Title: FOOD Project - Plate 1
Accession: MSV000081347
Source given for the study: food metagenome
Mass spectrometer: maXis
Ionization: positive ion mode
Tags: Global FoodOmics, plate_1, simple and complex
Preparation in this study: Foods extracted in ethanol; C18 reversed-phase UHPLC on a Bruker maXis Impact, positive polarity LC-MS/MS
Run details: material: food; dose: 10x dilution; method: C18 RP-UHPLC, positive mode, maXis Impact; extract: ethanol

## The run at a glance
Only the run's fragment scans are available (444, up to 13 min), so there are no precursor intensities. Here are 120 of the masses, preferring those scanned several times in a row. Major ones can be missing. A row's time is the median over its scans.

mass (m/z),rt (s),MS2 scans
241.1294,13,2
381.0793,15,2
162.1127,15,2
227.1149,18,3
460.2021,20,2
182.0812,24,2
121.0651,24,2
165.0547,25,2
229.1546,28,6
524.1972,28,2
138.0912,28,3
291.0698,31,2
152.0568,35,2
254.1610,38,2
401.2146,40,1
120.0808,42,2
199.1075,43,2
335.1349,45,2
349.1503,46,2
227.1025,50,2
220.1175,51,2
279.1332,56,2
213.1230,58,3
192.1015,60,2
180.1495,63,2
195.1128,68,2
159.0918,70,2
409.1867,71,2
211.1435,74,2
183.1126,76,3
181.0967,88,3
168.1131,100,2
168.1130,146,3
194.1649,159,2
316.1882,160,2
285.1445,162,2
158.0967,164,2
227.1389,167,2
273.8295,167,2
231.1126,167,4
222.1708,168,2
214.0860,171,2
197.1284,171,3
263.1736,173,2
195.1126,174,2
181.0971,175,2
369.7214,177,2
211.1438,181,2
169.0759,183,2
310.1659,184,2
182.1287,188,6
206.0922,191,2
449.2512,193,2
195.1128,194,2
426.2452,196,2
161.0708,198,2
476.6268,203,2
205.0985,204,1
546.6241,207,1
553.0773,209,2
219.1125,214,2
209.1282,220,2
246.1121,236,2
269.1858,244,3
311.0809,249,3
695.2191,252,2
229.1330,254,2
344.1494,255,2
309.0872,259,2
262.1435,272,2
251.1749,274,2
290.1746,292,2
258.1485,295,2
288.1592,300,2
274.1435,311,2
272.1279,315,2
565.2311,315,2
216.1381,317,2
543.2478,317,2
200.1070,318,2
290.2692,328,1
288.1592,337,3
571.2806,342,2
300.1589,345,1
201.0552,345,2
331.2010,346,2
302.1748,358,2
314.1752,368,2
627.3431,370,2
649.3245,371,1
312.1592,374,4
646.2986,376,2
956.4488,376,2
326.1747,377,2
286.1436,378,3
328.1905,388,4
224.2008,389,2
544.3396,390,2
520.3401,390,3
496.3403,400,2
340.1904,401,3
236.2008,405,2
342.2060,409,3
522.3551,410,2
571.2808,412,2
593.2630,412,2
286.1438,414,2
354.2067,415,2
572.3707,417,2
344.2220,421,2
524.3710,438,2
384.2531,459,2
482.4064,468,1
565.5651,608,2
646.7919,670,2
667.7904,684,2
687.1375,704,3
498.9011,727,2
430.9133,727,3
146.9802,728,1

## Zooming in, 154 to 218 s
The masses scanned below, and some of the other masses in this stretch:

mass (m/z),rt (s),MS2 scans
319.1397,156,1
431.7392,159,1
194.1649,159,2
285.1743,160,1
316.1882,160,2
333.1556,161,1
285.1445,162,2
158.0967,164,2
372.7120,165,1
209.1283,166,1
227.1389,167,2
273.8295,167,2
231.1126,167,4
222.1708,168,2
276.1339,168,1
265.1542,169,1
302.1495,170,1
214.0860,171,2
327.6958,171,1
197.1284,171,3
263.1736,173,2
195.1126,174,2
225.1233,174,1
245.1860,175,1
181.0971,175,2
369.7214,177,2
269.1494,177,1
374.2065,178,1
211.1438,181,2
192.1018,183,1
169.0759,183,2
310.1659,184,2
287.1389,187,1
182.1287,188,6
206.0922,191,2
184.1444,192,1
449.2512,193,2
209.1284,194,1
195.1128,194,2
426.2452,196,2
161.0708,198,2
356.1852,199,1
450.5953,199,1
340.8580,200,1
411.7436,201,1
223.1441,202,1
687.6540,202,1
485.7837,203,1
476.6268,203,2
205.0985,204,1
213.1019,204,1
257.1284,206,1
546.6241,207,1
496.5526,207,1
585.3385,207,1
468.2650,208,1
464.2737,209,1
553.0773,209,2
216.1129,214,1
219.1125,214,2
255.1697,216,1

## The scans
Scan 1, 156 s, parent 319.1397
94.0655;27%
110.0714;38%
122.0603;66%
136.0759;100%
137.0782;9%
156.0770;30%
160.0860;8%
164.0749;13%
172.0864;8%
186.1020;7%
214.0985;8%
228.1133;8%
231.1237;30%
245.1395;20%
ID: Ion formula probably C15H19N4O4+. Class: Carboxylic acids and derivatives.
Assigned peaks: 94.0655 C6H8N+; 110.0714 C5H8N3+; 122.0603 C7H8NO+; 136.0759 C8H10NO+; 156.0770 C6H10N3O2+; 160.0860 C9H10N3+; 172.0864 C10H10N3+; 186.1020 C11H12N3+; 228.1133 C13H14N3O+ (loss of C2H5NO3); 231.1237 C12H15N4O+ (loss of C3H4O3); 245.1395 C13H17N4O+ (loss of C2H2O3)

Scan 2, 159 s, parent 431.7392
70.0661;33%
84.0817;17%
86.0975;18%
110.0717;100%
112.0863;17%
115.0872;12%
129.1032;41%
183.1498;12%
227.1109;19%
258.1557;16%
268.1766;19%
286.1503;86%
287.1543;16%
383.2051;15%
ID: By mass alone: 115.0872 C5H11N2O+, 112.0863 C5H10N3+.

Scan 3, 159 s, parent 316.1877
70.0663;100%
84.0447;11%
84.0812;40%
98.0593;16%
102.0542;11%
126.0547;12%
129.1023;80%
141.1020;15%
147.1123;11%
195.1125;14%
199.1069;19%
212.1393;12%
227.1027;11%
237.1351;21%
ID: By mass alone: 147.1123 C6H15N2O2+, 129.1023 C6H13N2O+, 102.0542 C4H8NO2+, 84.0812 C5H10N+, 84.0447 C4H6NO+. Often a marker: 84.0812 (lysine or pipecolate immonium); isomers are possible.

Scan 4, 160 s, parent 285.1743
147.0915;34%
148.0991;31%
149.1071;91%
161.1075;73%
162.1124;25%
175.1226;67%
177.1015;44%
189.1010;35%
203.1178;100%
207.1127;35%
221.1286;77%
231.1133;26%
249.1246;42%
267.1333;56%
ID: By mass alone: 149.1071 C9H13N2+.

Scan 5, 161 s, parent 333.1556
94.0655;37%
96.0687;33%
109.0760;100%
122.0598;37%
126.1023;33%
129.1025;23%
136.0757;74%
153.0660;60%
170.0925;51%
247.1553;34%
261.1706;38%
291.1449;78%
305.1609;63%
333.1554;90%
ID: Ranked ion formulas (unconfirmed): C16H21N4O4+, score 0.80. If right, neutral C16H20N4O4, [M+H]+. Under C16H21N4O4+: fragments: 305.1609 C15H21N4O3+, 291.1449 C14H19N4O3+, 261.1706 C14H21N4O+, 247.1553 C13H19N4O+, 170.0925 C7H12N3O2+, 153.0660 C7H9N2O2+, 136.0757 C8H10NO+, 129.1025 C6H13N2O+, 126.1023 C6H12N3+, 122.0598 C7H8NO+, 109.0760 C6H9N2+, 94.0655 C6H8N+. Mass differences fit CO to 305.1609, C2H2O to 291.1449, C3H2O3 to 247.1553.

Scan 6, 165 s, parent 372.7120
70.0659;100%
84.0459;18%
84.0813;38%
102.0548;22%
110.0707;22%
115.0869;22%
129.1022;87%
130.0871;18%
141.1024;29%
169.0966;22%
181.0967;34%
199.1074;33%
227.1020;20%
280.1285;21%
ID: By mass alone: 141.1024 C7H13N2O+, 129.1022 C6H13N2O+, 115.0869 C5H11N2O+, 110.0707 C5H8N3+, 102.0548 C4H8NO2+, 84.0813 C5H10N+, 70.0659 C4H8N+. Often a marker: 110.0707 (histidine immonium), 84.0813 (lysine or pipecolate immonium), 70.0659 (proline immonium); isomers are possible.

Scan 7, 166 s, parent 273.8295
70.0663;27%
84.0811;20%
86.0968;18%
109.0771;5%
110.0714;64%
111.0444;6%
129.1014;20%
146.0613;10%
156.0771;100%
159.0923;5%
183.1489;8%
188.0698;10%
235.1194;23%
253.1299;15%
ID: Unassigned.

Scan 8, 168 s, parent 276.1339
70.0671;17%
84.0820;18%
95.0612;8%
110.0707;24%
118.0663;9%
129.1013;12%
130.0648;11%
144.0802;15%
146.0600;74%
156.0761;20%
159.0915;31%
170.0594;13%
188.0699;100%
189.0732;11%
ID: Ranked ion formulas (unconfirmed): C14H18N3O3+, score 0.60. If right, neutral C14H17N3O3, [M+H]+. Under C14H18N3O3+: fragments: 188.0699 C11H10NO2+, 170.0594 C11H8NO+, 159.0915 C10H11N2+, 156.0761 C6H10N3O2+, 146.0600 C9H8NO+, 144.0802 C10H10N+, 130.0648 C9H8N+, 129.1013 C6H13N2O+, 110.0707 C5H8N3+, 95.0612 C5H7N2+.

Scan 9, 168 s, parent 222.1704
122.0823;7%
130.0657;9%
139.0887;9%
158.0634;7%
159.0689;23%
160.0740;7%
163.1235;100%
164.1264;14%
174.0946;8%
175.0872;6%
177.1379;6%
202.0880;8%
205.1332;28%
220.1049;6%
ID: Likely formula C11H19N5 ([M+H]+, ion C11H20N5+). This scan alone may not settle the call.
Assigned peaks: 163.1235 C10H15N2+ (loss of CH5N3)

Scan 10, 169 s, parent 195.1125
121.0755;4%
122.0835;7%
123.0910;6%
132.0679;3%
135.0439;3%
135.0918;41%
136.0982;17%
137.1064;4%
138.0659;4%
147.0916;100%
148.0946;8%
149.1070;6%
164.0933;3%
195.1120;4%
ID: Likely formula C10H14N2O2 ([M+H]+, ion C10H15N2O2+).
Assigned peaks: 121.0755 C7H9N2+ (loss of C3H6O2); 123.0910 C7H11N2+ (loss of C3H4O2); 135.0918 C8H11N2+ (loss of C2H4O2); 137.1064 C8H13N2+ (loss of C2H2O2); 147.0916 C9H11N2+ (loss of CH4O2); 149.1070 C9H13N2+ (loss of CH2O2); 195.1120 C10H15N2O2+ (precursor)

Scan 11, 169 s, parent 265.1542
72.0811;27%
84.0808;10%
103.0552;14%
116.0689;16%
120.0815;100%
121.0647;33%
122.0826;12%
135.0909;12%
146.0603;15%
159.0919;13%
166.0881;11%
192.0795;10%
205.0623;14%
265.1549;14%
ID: Likely formula C14H20N2O3 ([M+H]+, ion C14H21N2O3+). Class: Carboxylic acids and derivatives.
Assigned peaks: 72.0811 C4H10N+; 84.0808 C5H10N+; 120.0815 C8H10N+; 121.0647 C8H9O+; 135.0909 C8H11N2+; 146.0603 C9H8NO+; 159.0919 C10H11N2+; 265.1549 C14H21N2O3+ (precursor)

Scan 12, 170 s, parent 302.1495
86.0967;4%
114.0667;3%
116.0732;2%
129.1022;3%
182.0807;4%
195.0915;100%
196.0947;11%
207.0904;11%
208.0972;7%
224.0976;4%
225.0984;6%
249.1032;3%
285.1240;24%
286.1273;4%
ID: Likely formula C16H19N3O3 ([M+H]+, ion C16H20N3O3+). Class: Harmala alkaloids. This scan alone may not settle the call.
Candidates for C16H19N3O3 [M+H]+, with the chance of each: CC(NC(=O)C1Cc2c([nH]c3ccccc23)C(C)N1)C(=O)O (in silico) (0.17); something else (0.83)
Assigned peaks: 182.0807 C9H12NO3+; 195.0915 C13H11N2+; 208.0972 C11H14NO3+ (loss of C5H6N2); 285.1240 C16H17N2O3+ (loss of NH3)

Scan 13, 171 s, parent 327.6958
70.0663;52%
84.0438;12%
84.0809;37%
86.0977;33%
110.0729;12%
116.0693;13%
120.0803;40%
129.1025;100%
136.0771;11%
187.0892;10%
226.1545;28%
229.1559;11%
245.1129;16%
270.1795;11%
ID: By mass alone: 120.0803 C8H10N+, 84.0809 C5H10N+, 84.0438 C4H6NO+. Often a marker: 120.0803 (phenylalanine immonium), 84.0809 (lysine or pipecolate immonium); isomers are possible.

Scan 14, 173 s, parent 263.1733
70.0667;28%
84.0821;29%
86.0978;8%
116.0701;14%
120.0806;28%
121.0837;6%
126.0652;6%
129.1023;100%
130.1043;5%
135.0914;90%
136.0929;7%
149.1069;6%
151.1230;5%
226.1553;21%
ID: By mass alone: 151.1230 C9H15N2+, 149.1069 C9H13N2+, 135.0914 C8H11N2+, 129.1023 C6H13N2O+, 120.0806 C8H10N+, 116.0701 C5H10NO2+. Often a marker: 120.0806 (phenylalanine immonium); isomers are possible.

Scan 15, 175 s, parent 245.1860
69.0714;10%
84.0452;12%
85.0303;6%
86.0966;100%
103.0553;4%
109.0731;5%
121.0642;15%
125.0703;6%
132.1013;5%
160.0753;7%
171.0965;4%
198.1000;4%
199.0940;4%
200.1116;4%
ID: [M+H]+ of C12H24N2O3; probably Leucylleucine, CC(C)CC(N)C(=O)NC(CC(C)C)C(=O)O or a near isomer. Class: Carboxylic acids and derivatives. This scan alone may not settle the call.
Candidates for C12H24N2O3 [M+H]+, with the chance of each: Leucylleucine, CC(C)CC(N)C(=O)NC(CC(C)C)C(=O)O (0.21); H-Leu-Ile-OH, CCC(C)C(NC(=O)C(N)CC(C)C)C(=O)O (0.10); H-Ile-Leu-OH, CCC(C)C(N)C(=O)NC(CC(C)C)C(=O)O (0.06); Isoleucylisoleucine, CCC(C)C(N)C(=O)NC(C(=O)O)C(C)CC (0.03); something else (0.60)
Assigned peaks: 84.0452 C4H6NO+; 86.0966 C5H12N+; 121.0642 C8H9O+; 125.0703 C6H9N2O+; 132.1013 C6H14NO2+

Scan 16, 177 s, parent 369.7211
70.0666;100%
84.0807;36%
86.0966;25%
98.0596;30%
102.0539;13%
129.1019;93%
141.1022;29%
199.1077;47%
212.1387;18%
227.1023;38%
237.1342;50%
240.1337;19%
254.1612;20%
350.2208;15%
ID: By mass alone: 141.1022 C7H13N2O+, 86.0966 C5H12N+, 84.0807 C5H10N+. Often a marker: 86.0966 (leucine or isoleucine immonium), 84.0807 (lysine or pipecolate immonium); isomers are possible.

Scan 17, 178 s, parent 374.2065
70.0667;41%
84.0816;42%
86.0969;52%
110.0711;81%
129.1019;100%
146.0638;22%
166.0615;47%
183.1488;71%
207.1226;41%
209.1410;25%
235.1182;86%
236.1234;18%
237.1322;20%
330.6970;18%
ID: By mass alone: 110.0711 C5H8N3+, 86.0969 C5H12N+. Often a marker: 110.0711 (histidine immonium), 86.0969 (leucine or isoleucine immonium); isomers are possible.

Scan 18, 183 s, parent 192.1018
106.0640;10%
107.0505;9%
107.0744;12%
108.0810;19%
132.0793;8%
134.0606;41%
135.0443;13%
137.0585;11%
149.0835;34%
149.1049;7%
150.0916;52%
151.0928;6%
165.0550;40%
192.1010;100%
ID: Ion formula C11H14NO2+; adduct and structure open. This scan alone may not settle the call.
Assigned peaks: 108.0810 C7H10N+ (loss of C4H4O2); 134.0606 C8H8NO+ (loss of C3H6O); 135.0443 C8H7O2+ (loss of C3H7N); 149.0835 C9H11NO+•; 150.0916 C9H12NO+ (loss of C2H2O); 192.1010 C11H14NO2+ (precursor)

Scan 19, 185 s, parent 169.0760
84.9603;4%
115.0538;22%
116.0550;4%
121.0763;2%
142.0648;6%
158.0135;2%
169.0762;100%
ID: Tentatively Norharman, c1ccc2c(c1)[nH]c1cnccc12 (C11H8N2, [M+H]+). Class: Indoles and derivatives.
Candidates for C11H8N2 [M+H]+, with the chance of each: Norharman, c1ccc2c(c1)[nH]c1cnccc12 (0.56); 5-Carboline, c1ccc2c(c1)[nH]c1ccncc12 (0.05); something else (0.39)
Assigned peaks: 115.0538 C9H7+ (loss of C2H2N2); 142.0648 C10H8N+ (loss of HCN); 169.0762 C11H9N2+ (precursor)

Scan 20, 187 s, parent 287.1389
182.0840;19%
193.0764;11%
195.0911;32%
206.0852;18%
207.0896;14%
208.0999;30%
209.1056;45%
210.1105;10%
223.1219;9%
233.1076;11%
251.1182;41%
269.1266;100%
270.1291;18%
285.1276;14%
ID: Likely formula C16H18N2O3 ([M+H]+, ion C16H19N2O3+). Class: Harmala alkaloids.
Candidates for C16H18N2O3 [M+H]+, with the chance of each: 5-(9H-pyrido[3,4-b]indol-1-yl)pentane-1,2,5-triol, OCC(O)CCC(O)c1nccc2c1[nH]c1ccccc12 (in silico) (0.07); CC(C(O)CO)C(O)c1nccc2c1[nH]c1ccccc12 (in silico) (0.05); OCC(O)C(O)CCc1nccc2c1[nH]c1ccccc12 (in silico) (0.03); something else (0.85)
Assigned peaks: 182.0840 C12H10N2+•; 193.0764 C13H9N2+; 195.0911 C13H11N2+ (loss of C3H8O3); 207.0896 C11H13NO3+•; 208.0999 C14H12N2+•; 209.1056 C11H15NO3+•; 223.1219 C15H15N2+ (loss of CH2O2 + H2O); 233.1076 C16H13N2+ (loss of 3 H2O); 251.1182 C16H15N2O+ (loss of 2 H2O)

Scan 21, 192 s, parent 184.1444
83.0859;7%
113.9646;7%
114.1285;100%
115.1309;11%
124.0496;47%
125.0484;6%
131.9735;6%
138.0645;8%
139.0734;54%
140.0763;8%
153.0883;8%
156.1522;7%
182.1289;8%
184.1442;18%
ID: Ion formula probably C9H18N3O+. This spectrum alone may not be enough to confirm it.

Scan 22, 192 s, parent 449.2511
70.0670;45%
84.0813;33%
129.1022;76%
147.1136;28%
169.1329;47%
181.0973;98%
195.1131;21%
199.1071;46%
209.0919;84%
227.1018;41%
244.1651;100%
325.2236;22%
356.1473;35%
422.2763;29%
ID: By mass alone: 129.1022 C6H13N2O+, 84.0813 C5H10N+. Often a marker: 84.0813 (lysine or pipecolate immonium); isomers are possible.

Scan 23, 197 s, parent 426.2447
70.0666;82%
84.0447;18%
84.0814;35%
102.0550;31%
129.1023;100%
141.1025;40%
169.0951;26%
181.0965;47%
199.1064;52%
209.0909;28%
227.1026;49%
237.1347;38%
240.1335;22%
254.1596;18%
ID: By mass alone: 141.1025 C7H13N2O+, 129.1023 C6H13N2O+, 102.0550 C4H8NO2+, 84.0814 C5H10N+, 84.0447 C4H6NO+. Often a marker: 84.0814 (lysine or pipecolate immonium), 84.0447 (glutamate or glutamine fragment); isomers are possible.

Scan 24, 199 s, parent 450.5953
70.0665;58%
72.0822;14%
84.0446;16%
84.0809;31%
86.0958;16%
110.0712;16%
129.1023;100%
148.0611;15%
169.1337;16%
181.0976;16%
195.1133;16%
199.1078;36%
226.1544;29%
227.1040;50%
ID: By mass alone: 169.1337 C9H17N2O+, 129.1023 C6H13N2O+, 110.0712 C5H8N3+, 86.0958 C5H12N+, 84.0809 C5H10N+, 84.0446 C4H6NO+. Often a marker: 110.0712 (histidine immonium), 86.0958 (leucine or isoleucine immonium), 84.0809 (lysine or pipecolate immonium); isomers are possible.

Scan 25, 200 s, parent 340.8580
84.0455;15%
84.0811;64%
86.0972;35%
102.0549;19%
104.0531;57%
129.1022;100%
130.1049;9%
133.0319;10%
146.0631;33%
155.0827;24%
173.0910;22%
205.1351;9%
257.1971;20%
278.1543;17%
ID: By mass alone: 129.1022 C6H13N2O+, 102.0549 C4H8NO2+, 86.0972 C5H12N+, 84.0811 C5H10N+. Often a marker: 86.0972 (leucine or isoleucine immonium), 84.0811 (lysine or pipecolate immonium); isomers are possible.

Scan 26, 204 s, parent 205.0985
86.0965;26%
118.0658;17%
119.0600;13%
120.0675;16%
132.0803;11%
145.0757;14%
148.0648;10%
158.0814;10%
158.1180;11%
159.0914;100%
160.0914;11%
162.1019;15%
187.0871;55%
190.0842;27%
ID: Mass differences fit H2O to 187.0871. By mass alone: 159.0914 C10H11N2+, 145.0757 C9H9N2+, 132.0803 C9H10N+, 119.0600 C7H7N2+, 118.0658 C8H8N+. Often a marker: 159.0914 (tryptophan immonium); isomers are possible.

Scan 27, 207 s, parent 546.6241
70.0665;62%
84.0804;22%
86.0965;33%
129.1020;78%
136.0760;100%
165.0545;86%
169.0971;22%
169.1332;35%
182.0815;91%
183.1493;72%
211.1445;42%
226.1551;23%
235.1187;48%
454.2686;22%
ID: By mass alone: 169.0971 C8H13N2O2+, 136.0760 C8H10NO+, 86.0965 C5H12N+, 84.0804 C5H10N+. Often a marker: 136.0760 (tyrosine immonium), 86.0965 (leucine or isoleucine immonium), 84.0804 (lysine or pipecolate immonium); isomers are possible.

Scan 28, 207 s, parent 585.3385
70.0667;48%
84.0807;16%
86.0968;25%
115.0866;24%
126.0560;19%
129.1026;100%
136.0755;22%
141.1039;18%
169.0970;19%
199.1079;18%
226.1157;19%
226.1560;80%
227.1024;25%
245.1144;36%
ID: By mass alone: 129.1026 C6H13N2O+, 115.0866 C5H11N2O+, 86.0968 C5H12N+, 84.0807 C5H10N+. Often a marker: 86.0968 (leucine or isoleucine immonium), 84.0807 (lysine or pipecolate immonium); isomers are possible.

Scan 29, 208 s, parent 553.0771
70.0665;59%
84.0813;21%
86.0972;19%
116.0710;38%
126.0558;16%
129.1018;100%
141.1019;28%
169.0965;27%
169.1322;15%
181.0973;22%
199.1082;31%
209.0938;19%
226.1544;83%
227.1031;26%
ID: By mass alone: 116.0710 C5H10NO2+, 86.0972 C5H12N+, 84.0813 C5H10N+. Often a marker: 86.0972 (leucine or isoleucine immonium), 84.0813 (lysine or pipecolate immonium); isomers are possible.

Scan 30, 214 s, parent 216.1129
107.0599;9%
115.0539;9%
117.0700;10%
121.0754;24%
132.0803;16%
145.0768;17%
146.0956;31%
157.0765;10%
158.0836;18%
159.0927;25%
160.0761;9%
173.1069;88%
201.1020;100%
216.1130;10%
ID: Ion formula C12H14N3O+; adduct and structure open.
Assigned peaks: 107.0599 C6H7N2+; 115.0539 C9H7+; 117.0700 C9H9+ (loss of C3H5N3O); 121.0754 C7H9N2+ (loss of C5H5NO); 132.0803 C9H10N+ (loss of C3H4N2O); 145.0768 C9H9N2+ (loss of C3H5NO); 146.0956 C10H12N+ (loss of C2H2N2O); 157.0765 C10H9N2+ (loss of C2H5NO); 158.0836 C10H10N2+•; 160.0761 C10H10NO+ (loss of C2H4N2); 173.1069 C11H13N2+ (loss of HNCO); 216.1130 C12H14N3O+ (precursor)

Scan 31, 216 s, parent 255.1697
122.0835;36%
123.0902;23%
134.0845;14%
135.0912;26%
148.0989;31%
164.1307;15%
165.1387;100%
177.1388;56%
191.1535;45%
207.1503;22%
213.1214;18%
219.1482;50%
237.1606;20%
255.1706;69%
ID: Likely formula C13H22N2O3 ([M+H]+, ion C13H23N2O3+).
Assigned peaks: 122.0835 C7H10N2+•; 134.0845 C8H10N2+•; 135.0912 C8H11N2+; 148.0989 C9H12N2+•; 164.1307 C10H16N2+•; 165.1387 C10H17N2+ (loss of C3H6O3); 177.1388 C11H17N2+ (loss of C2H6O3); 191.1535 C12H19N2+ (loss of CH2O2 + H2O); 219.1482 C13H19N2O+ (loss of 2 H2O); 237.1606 C13H21N2O2+ (loss of H2O); 255.1706 C13H23N2O3+ (precursor)

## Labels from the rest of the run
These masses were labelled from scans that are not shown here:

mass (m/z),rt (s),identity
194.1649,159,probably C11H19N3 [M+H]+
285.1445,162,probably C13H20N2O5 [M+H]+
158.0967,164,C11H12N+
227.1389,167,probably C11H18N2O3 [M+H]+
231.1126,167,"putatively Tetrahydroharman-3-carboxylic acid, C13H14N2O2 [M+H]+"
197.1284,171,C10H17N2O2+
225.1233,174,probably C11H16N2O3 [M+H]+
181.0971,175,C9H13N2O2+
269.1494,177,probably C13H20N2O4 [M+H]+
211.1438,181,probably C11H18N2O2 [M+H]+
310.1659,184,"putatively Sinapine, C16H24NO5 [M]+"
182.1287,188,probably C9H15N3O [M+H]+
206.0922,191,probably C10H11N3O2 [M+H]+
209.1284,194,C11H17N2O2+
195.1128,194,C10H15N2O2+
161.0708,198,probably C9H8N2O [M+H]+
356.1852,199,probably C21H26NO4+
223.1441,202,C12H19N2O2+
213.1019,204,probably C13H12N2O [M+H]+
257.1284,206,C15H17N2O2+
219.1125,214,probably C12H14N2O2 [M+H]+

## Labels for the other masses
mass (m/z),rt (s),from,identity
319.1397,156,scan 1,tentatively C15H19N4O4+
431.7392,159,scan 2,unknown
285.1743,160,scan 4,unknown
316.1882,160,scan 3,unknown
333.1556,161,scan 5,unknown
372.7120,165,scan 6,unknown
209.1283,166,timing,probably [M+H-H2O]+ of the molecule that gives 227.1389 (C11H18N2O3)
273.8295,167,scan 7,unknown
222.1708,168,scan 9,probably C11H19N5 [M+H]+
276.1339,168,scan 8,unknown
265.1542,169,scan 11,probably C14H20N2O3 [M+H]+
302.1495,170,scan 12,probably C16H19N3O3 [M+H]+
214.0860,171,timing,probably [M+H-NH3]+ of the molecule that gives 231.1126 (putatively Tetrahydroharman-3-carboxylic acid)
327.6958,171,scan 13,unknown
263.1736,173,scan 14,unknown
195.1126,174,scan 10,probably C10H14N2O2 [M+H]+
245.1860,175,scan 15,"likely Leucylleucine or an isomer, C12H24N2O3 [M+H]+"
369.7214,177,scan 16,unknown
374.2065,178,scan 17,unknown
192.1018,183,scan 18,probably C11H14NO2+
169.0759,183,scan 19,"tentatively Norharman, C11H8N2 [M+H]+"
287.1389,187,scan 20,probably C16H18N2O3 [M+H]+
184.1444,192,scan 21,tentatively C9H18N3O+
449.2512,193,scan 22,unknown
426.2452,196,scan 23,unknown
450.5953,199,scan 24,unknown
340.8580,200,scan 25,unknown
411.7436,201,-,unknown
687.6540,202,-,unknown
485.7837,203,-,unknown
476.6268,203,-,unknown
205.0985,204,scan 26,unknown
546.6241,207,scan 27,unknown
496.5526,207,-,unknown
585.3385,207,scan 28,unknown
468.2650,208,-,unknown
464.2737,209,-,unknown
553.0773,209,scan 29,unknown
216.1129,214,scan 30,C12H14N3O+
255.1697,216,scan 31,probably C13H22N2O3 [M+H]+

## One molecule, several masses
- At 167 s, 2 masses probably come from one molecule, C11H18N2O3: 227.1389 [M+H]+ and 209.1283 [M+H-H2O]+.
- At 167 s, 2 masses probably come from one molecule, putatively Tetrahydroharman-3-carboxylic acid (C13H14N2O2): 231.1126 [M+H]+ and 214.0860 [M+H-NH3]+.